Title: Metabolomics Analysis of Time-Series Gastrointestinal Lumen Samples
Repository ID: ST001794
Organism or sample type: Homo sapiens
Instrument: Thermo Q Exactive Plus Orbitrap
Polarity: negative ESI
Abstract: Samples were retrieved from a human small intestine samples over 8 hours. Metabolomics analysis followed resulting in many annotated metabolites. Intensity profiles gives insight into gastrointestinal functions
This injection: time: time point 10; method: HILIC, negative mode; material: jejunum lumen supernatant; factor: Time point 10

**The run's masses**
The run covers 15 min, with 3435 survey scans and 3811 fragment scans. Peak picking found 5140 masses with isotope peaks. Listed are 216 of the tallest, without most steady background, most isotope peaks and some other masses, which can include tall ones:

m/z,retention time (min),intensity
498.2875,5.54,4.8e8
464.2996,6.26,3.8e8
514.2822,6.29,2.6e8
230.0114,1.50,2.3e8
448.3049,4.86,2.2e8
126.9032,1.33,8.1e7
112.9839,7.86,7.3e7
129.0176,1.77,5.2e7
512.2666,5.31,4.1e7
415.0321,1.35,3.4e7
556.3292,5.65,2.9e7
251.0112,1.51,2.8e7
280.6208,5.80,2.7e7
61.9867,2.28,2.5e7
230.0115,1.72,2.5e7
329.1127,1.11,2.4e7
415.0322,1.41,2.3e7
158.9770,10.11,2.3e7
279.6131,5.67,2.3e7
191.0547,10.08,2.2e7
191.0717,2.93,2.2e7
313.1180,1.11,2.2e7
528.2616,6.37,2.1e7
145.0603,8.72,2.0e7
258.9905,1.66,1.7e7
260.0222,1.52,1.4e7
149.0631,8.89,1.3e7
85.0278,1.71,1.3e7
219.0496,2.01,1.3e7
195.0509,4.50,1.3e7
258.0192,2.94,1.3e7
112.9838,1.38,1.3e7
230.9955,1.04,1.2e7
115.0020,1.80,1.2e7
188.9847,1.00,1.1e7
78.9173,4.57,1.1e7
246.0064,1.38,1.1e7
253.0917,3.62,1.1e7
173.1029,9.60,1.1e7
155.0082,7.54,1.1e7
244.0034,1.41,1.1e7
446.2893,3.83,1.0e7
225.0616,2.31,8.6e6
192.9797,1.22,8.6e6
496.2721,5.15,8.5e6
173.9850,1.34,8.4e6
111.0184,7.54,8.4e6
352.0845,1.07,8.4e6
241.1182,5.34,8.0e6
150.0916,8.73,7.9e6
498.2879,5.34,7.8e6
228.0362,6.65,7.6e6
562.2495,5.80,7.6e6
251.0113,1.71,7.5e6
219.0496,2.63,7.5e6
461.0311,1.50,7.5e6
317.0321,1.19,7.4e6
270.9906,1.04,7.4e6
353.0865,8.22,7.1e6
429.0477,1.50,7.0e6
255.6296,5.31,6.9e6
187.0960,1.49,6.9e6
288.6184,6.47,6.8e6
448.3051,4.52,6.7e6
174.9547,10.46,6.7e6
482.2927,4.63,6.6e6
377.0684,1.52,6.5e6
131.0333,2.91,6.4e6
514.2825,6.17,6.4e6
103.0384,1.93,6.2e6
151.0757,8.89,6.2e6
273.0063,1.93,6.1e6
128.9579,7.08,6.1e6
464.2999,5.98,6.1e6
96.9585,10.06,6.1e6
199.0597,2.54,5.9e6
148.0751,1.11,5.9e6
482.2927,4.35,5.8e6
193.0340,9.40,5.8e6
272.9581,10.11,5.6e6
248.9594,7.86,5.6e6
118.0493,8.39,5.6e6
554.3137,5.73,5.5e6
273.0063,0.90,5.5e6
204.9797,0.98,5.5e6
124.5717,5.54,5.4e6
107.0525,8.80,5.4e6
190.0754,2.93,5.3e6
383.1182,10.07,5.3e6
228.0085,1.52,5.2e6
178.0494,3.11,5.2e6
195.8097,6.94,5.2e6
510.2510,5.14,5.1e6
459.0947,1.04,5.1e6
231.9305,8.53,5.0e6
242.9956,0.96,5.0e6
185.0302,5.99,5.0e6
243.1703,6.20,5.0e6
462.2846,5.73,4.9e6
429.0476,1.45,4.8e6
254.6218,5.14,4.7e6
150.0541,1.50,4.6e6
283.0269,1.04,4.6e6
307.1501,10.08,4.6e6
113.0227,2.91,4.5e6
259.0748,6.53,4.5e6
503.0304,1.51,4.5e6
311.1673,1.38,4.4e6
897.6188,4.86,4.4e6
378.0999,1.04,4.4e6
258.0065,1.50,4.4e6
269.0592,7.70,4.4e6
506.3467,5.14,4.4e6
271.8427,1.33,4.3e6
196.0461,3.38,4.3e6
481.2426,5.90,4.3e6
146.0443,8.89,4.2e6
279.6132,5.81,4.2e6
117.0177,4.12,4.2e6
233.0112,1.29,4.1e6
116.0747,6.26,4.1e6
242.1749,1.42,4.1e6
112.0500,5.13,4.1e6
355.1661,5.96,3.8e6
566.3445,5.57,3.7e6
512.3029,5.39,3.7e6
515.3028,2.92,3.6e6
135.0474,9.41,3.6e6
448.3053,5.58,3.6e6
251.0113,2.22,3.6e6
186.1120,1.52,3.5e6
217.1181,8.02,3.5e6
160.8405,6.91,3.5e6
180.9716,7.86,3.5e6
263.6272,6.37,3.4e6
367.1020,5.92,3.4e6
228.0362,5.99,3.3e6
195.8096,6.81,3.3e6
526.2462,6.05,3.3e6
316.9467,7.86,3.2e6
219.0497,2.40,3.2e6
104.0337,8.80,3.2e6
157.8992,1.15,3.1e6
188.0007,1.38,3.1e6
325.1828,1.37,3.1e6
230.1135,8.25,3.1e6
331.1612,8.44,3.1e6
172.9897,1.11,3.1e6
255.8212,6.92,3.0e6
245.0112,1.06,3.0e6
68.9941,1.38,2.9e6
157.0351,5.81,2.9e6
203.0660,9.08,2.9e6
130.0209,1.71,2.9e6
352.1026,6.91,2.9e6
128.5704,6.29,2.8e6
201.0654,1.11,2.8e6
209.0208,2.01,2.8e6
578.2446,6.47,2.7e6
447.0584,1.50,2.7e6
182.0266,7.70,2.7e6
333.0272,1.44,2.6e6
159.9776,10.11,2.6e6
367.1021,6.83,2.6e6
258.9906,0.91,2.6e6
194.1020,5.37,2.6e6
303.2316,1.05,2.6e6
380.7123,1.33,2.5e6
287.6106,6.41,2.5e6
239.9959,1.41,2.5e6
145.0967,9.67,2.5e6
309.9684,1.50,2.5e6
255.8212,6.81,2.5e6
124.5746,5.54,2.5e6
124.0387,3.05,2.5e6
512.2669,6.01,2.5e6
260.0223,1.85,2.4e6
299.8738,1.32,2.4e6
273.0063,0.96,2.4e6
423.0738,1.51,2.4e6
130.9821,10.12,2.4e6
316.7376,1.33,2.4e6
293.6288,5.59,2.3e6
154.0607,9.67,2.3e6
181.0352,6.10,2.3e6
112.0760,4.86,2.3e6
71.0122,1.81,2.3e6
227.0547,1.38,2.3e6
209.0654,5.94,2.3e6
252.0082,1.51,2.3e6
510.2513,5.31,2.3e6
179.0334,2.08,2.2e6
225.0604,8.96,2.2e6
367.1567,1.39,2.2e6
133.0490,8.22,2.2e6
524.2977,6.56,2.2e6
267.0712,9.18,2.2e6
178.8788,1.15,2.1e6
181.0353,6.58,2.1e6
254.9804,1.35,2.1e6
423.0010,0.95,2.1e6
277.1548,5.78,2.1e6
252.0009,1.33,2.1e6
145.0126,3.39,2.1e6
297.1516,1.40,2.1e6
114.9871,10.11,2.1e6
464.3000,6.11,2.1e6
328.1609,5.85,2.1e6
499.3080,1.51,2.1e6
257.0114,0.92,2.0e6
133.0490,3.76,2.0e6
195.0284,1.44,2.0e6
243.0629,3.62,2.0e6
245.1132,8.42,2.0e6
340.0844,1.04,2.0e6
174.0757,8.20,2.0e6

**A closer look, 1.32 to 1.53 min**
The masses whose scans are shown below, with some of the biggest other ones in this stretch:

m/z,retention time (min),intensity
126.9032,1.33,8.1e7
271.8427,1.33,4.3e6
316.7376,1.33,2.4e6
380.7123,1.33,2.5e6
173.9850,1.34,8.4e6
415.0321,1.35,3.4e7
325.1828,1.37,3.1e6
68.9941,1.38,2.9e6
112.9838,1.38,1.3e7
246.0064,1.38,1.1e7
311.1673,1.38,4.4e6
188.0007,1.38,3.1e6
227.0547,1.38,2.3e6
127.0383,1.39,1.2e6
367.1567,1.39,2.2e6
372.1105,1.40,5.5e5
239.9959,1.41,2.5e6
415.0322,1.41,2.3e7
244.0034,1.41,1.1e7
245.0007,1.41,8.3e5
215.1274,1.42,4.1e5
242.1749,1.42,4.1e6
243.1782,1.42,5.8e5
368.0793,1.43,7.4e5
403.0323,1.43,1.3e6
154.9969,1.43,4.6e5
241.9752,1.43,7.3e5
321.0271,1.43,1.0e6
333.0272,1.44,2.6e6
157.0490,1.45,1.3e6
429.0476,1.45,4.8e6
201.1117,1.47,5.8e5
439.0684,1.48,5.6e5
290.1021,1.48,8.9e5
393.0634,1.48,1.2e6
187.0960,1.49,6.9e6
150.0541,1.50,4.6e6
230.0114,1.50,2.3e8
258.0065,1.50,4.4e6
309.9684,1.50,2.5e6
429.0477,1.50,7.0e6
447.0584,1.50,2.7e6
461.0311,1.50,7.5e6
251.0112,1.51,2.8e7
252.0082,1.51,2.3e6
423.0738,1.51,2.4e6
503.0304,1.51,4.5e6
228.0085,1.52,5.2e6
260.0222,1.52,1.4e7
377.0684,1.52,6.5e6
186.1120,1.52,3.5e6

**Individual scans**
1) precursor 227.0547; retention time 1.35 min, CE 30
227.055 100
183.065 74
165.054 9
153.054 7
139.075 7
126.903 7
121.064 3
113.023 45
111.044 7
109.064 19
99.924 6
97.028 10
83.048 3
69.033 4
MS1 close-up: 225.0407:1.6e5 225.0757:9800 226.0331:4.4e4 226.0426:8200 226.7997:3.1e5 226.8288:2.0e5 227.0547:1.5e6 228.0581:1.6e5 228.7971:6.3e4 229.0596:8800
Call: Ion formula C10H11O6-; adduct and structure open.
Annotated peaks:
- m/z 69.033 C4H5O-
- m/z 97.028 C5H5O2-
- m/z 109.064 C7H9O-
- m/z 111.044 C6H7O2-
- m/z 113.023 C5H5O3-
- m/z 139.075 C8H11O2- (loss of C2O4)
- m/z 153.054 C8H9O3- (loss of C2H2O3)
- m/z 165.054 C9H9O3- (loss of CH2O3)
- m/z 183.065 C9H11O4- (loss of CO2)
- m/z 227.055 precursor

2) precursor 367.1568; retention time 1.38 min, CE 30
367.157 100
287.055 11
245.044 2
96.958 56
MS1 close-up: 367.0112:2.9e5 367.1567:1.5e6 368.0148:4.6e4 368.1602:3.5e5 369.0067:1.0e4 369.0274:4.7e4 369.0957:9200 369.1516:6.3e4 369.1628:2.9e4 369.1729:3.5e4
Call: [M-H]- of C19H28O5S; best candidate, uncertain: dehydroepiandrosterone sulfate, CC12CCC3C(CC=C4CC(OS(=O)(=O)O)CCC43C)C1CCC2=O.
Chance of each structure for C19H28O5S [M-H]-:
- 58% dehydroepiandrosterone sulfate, CC12CCC3C(CC=C4CC(OS(=O)(=O)O)CCC43C)C1CCC2=O
- 7% CC1CC2C(CC=C3CC(OS(=O)(=O)O)CCC32C)C2CCC(=O)C12
- 4% CC12CCCCC1=CCC1C2CCC2(COS(=O)(=O)O)C(=O)CCC12
- 31% other
Annotated peaks:
- m/z 96.958 HO4S-
- m/z 367.157 precursor

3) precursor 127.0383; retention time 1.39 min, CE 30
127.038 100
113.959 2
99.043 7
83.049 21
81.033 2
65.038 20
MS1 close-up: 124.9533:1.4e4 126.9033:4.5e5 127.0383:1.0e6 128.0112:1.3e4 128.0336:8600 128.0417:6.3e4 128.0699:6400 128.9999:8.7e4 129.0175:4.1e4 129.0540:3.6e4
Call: Precursor loses CO to 99.043, CO2 to 83.049, CH2O2 to 81.033.

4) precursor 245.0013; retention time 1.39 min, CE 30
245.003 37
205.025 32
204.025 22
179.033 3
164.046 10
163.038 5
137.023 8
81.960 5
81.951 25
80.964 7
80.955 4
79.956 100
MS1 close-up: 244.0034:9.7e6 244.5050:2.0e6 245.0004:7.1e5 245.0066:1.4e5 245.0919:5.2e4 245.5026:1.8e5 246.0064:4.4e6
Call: Reads as multiply charged ion. This ion alone may not settle the call. The spectrum may be mixed.

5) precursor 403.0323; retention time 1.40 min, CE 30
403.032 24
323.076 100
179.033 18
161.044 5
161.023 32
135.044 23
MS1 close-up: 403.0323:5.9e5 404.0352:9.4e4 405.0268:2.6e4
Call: Tentative composition C15H15O11S-.
Chance of each structure for C15H16O11S [M-H]-:
- 7% O=C(C=Cc1ccc(O)c(O)c1)OCC(O)C1CC(OS(=O)(=O)O)C(=O)O1 (in silico)
- 3% O=C(C=Cc1ccc(O)c(O)c1)OCC(OS(=O)(=O)O)C1CC(O)C(=O)O1 (in silico)
- 90% other
Annotated peaks:
- m/z 135.044 C8H7O2-
- m/z 161.023 C9H5O3-
- m/z 161.044 C6H9O5-
- m/z 179.033 C9H7O4-
- m/z 323.076 C15H15O8- (loss of SO3)
- m/z 403.032 precursor

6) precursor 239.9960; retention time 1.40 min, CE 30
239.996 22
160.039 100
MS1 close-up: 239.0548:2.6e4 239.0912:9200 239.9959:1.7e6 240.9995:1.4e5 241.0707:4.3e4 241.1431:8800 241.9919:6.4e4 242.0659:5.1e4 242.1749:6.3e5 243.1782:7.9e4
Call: Ion C9H6NO5S-, likely [M-H]- of C9H7NO5S; structure open.
Annotated peaks:
- m/z 160.039 C9H6NO2- (loss of SO3)
- m/z 239.996 precursor

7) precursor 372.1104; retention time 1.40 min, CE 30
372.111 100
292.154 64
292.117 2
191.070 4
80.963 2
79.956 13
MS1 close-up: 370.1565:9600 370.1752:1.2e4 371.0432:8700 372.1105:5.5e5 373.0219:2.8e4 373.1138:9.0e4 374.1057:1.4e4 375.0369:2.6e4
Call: Ion C16H22NO7S-, likely [M-H]- of C16H23NO7S; structure open.
Annotated peaks:
- m/z 191.070 C11H11O3-
- m/z 292.154 C16H22NO4- (loss of SO3)
- m/z 372.111 precursor

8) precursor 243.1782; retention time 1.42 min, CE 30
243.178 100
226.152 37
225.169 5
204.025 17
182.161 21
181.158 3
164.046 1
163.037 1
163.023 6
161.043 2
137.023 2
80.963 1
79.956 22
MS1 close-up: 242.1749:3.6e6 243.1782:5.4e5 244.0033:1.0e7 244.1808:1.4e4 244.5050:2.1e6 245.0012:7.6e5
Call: Tentative composition C13H24NO3-. The selected precursor is its M+1 isotope peak.

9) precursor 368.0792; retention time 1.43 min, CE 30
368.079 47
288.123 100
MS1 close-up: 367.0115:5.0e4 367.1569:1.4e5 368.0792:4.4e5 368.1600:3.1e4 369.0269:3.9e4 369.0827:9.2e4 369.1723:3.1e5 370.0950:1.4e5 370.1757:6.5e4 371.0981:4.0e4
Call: Reads as copper adduct ion (CuC16H21N2O4-).

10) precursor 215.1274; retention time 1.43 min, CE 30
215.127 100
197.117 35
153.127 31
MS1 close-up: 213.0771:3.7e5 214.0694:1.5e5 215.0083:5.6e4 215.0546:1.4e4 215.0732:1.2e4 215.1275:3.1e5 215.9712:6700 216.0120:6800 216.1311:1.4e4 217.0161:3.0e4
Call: [M-H]- of C11H20O4; best candidate, uncertain: Undecanedioic acid, O=C(O)CCCCCCCCCC(=O)O.
Chance of each structure for C11H20O4 [M-H]-:
- 60% Undecanedioic acid, O=C(O)CCCCCCCCCC(=O)O
- 40% other
Annotated peaks:
- m/z 153.127 C10H17O- (loss of CH2O3)
- m/z 197.117 C11H17O3- (loss of H2O)
- m/z 215.127 precursor

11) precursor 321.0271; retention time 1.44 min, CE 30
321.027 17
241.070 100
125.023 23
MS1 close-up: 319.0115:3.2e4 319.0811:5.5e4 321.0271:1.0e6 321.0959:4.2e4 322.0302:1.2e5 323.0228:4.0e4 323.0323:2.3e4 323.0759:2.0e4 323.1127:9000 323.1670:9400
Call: Tentative composition C11H13O9S-.
Annotated peaks:
- m/z 125.023 C6H5O3-
- m/z 241.070 C11H13O6- (loss of SO3)
- m/z 321.027 precursor

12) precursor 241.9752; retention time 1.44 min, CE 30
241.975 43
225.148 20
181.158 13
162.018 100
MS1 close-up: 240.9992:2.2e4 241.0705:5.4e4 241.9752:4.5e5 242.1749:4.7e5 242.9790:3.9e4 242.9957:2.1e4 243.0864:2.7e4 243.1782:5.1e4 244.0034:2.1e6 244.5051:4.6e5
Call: Tentative composition C8H4NO6S-. The spectrum may be mixed.
Chance of each structure for C8H5NO6S [M-H]-:
- 16% (2,3-dioxo-1H-indol-5-yl) hydrogen sulfate, O=C1Nc2ccc(OS(=O)(=O)O)cc2C1=O
- 6% (1,3-dioxoisoindol-2-yl) hydrogen sulfate, O=C1c2ccccc2C(=O)N1OS(=O)(=O)O
- 3% O=C1NC(=O)c2cc(OS(=O)(=O)O)ccc21 (in silico)
- 75% other

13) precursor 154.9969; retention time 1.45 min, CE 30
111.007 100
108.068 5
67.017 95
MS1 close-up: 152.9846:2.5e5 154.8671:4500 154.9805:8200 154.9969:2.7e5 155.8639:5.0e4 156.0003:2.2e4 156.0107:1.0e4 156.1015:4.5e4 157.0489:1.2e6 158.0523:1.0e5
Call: Tentative composition C6H3O5-. This ion alone may not settle the call.
Annotated peaks:
- m/z 67.017 C4H3O- (loss of C2O4)
- m/z 111.007 C5H3O3- (loss of CO2)

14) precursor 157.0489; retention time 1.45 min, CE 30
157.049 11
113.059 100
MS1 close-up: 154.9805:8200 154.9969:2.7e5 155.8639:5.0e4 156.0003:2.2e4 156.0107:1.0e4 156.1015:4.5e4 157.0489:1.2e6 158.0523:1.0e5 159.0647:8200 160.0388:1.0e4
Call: Ion C7H9O4-, likely [M-H]- of C7H10O4; structure open. A better scan would help confirm this.
Annotated peaks:
- m/z 113.059 C6H9O2- (loss of CO2)
- m/z 157.049 precursor

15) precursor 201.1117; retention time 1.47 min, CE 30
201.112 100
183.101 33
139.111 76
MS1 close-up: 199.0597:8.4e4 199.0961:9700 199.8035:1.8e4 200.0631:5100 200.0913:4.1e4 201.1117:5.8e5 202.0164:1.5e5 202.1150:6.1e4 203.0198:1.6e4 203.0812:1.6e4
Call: Ion C10H17O4-, likely [M-H]- of C10H18O4; structure open.
Annotated peaks:
- m/z 139.111 C9H15O- (loss of CH2O3)
- m/z 183.101 C10H15O3- (loss of H2O)
- m/z 201.112 precursor

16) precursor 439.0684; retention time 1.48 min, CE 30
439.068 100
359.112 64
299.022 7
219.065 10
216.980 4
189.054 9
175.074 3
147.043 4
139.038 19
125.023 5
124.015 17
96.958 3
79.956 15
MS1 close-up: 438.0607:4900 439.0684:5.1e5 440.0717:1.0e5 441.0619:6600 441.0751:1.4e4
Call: Ion formula C19H19O10S-; adduct and structure open. This ion alone may not settle the call.
Annotated peaks:
- m/z 96.958 HO4S-
- m/z 124.015 C6H4O3-•
- m/z 125.023 C6H5O3-
- m/z 139.038 C7H7O3-
- m/z 147.043 C9H7O2-
- m/z 175.074 C11H11O2-
- m/z 189.054 C11H9O3-
- m/z 216.980 C7H5O6S-
- m/z 219.065 C12H11O4-
- m/z 299.022 C12H11O7S-
- m/z 359.112 C19H19O7- (loss of SO3)
- m/z 439.068 precursor

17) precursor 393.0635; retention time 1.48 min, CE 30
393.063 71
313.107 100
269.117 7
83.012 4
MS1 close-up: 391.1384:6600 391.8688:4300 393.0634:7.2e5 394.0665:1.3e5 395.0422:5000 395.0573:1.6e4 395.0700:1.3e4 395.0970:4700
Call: Ion C18H17O8S-, likely [M-H]- of C18H18O8S; structure open.
Annotated peaks:
- m/z 83.012 C4H3O2-
- m/z 269.117 C17H17O3-
- m/z 313.107 C18H17O5- (loss of SO3)
- m/z 393.063 precursor

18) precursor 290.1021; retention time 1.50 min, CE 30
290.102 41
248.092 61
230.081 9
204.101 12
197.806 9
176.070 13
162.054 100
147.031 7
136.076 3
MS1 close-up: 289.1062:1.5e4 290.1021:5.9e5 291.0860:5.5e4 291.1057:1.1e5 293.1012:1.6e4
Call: Ion C15H16NO5-, likely [M-H]- of C15H17NO5; structure open.
Annotated peaks:
- m/z 162.054 C9H8NO2-
- m/z 176.070 C10H10NO2-
- m/z 204.101 C12H14NO2- (loss of C3H2O3)
- m/z 230.081 C13H12NO3- (loss of C2H4O2)
- m/z 248.092 C13H14NO4- (loss of C2H2O)
- m/z 290.102 precursor

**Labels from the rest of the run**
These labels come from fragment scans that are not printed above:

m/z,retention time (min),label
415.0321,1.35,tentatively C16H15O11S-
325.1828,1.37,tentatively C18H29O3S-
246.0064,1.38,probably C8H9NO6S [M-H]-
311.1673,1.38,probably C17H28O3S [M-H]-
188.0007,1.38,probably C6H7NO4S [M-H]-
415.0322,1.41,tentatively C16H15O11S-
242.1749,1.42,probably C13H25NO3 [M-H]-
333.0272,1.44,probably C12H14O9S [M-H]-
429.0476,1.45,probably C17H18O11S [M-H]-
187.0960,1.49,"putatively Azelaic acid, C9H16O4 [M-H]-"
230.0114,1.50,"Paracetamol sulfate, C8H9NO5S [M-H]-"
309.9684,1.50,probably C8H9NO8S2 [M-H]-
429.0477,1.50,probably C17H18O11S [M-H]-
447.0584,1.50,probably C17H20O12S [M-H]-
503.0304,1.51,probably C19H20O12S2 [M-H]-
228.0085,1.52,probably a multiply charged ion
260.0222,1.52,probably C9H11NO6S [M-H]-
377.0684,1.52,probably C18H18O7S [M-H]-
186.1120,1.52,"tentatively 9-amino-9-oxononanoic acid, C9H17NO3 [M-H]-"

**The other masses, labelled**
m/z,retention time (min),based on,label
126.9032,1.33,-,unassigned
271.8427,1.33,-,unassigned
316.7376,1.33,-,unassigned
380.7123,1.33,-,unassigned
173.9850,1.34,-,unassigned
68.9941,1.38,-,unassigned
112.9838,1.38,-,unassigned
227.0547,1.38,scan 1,C10H11O6-
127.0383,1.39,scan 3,unassigned
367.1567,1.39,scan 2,"tentatively dehydroepiandrosterone sulfate, C19H28O5S [M-H]-"
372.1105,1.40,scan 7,probably C16H23NO7S [M-H]-
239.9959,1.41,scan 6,probably C9H7NO5S [M-H]-
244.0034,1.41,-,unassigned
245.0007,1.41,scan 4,probably a multiply charged ion
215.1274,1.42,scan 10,"tentatively Undecanedioic acid, C11H20O4 [M-H]-"
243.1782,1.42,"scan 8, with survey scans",probably an isotope peak of 242.1749
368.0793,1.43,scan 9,probably a copper adduct ion
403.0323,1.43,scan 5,tentatively C15H15O11S-
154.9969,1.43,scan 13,tentatively C6H3O5-
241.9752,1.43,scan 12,tentatively C8H4NO6S- (the spectrum may be mixed)
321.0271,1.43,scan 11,tentatively C11H13O9S-
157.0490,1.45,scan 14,probably C7H10O4 [M-H]-
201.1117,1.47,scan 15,probably C10H18O4 [M-H]-
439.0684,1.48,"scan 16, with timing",probably [M+HCOO]- of the molecule that gives 393.0634 (C18H18O8S)
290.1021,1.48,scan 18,probably C15H17NO5 [M-H]-
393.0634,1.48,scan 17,probably C18H18O8S [M-H]-
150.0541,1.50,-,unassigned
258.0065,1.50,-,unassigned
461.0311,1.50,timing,probably [2M-H]- of the molecule that gives 230.0114 (Paracetamol sulfate)
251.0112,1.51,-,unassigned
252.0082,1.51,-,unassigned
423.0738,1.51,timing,probably [M+HCOO]- of the molecule that gives 377.0684 (C18H18O7S)

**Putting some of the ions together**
- At 1.48 min, 2 masses probably come from one molecule, C18H18O8S: 393.0634 [M-H]- and 439.0684 [M+HCOO]-.
- At 1.50 min, 2 masses probably come from one molecule, Paracetamol sulfate (C8H9NO5S): 230.0114 [M-H]- and 461.0311 [2M-H]-.
- At 1.52 min, 2 masses probably come from one molecule, C18H18O7S: 377.0684 [M-H]- and 423.0738 [M+HCOO]-.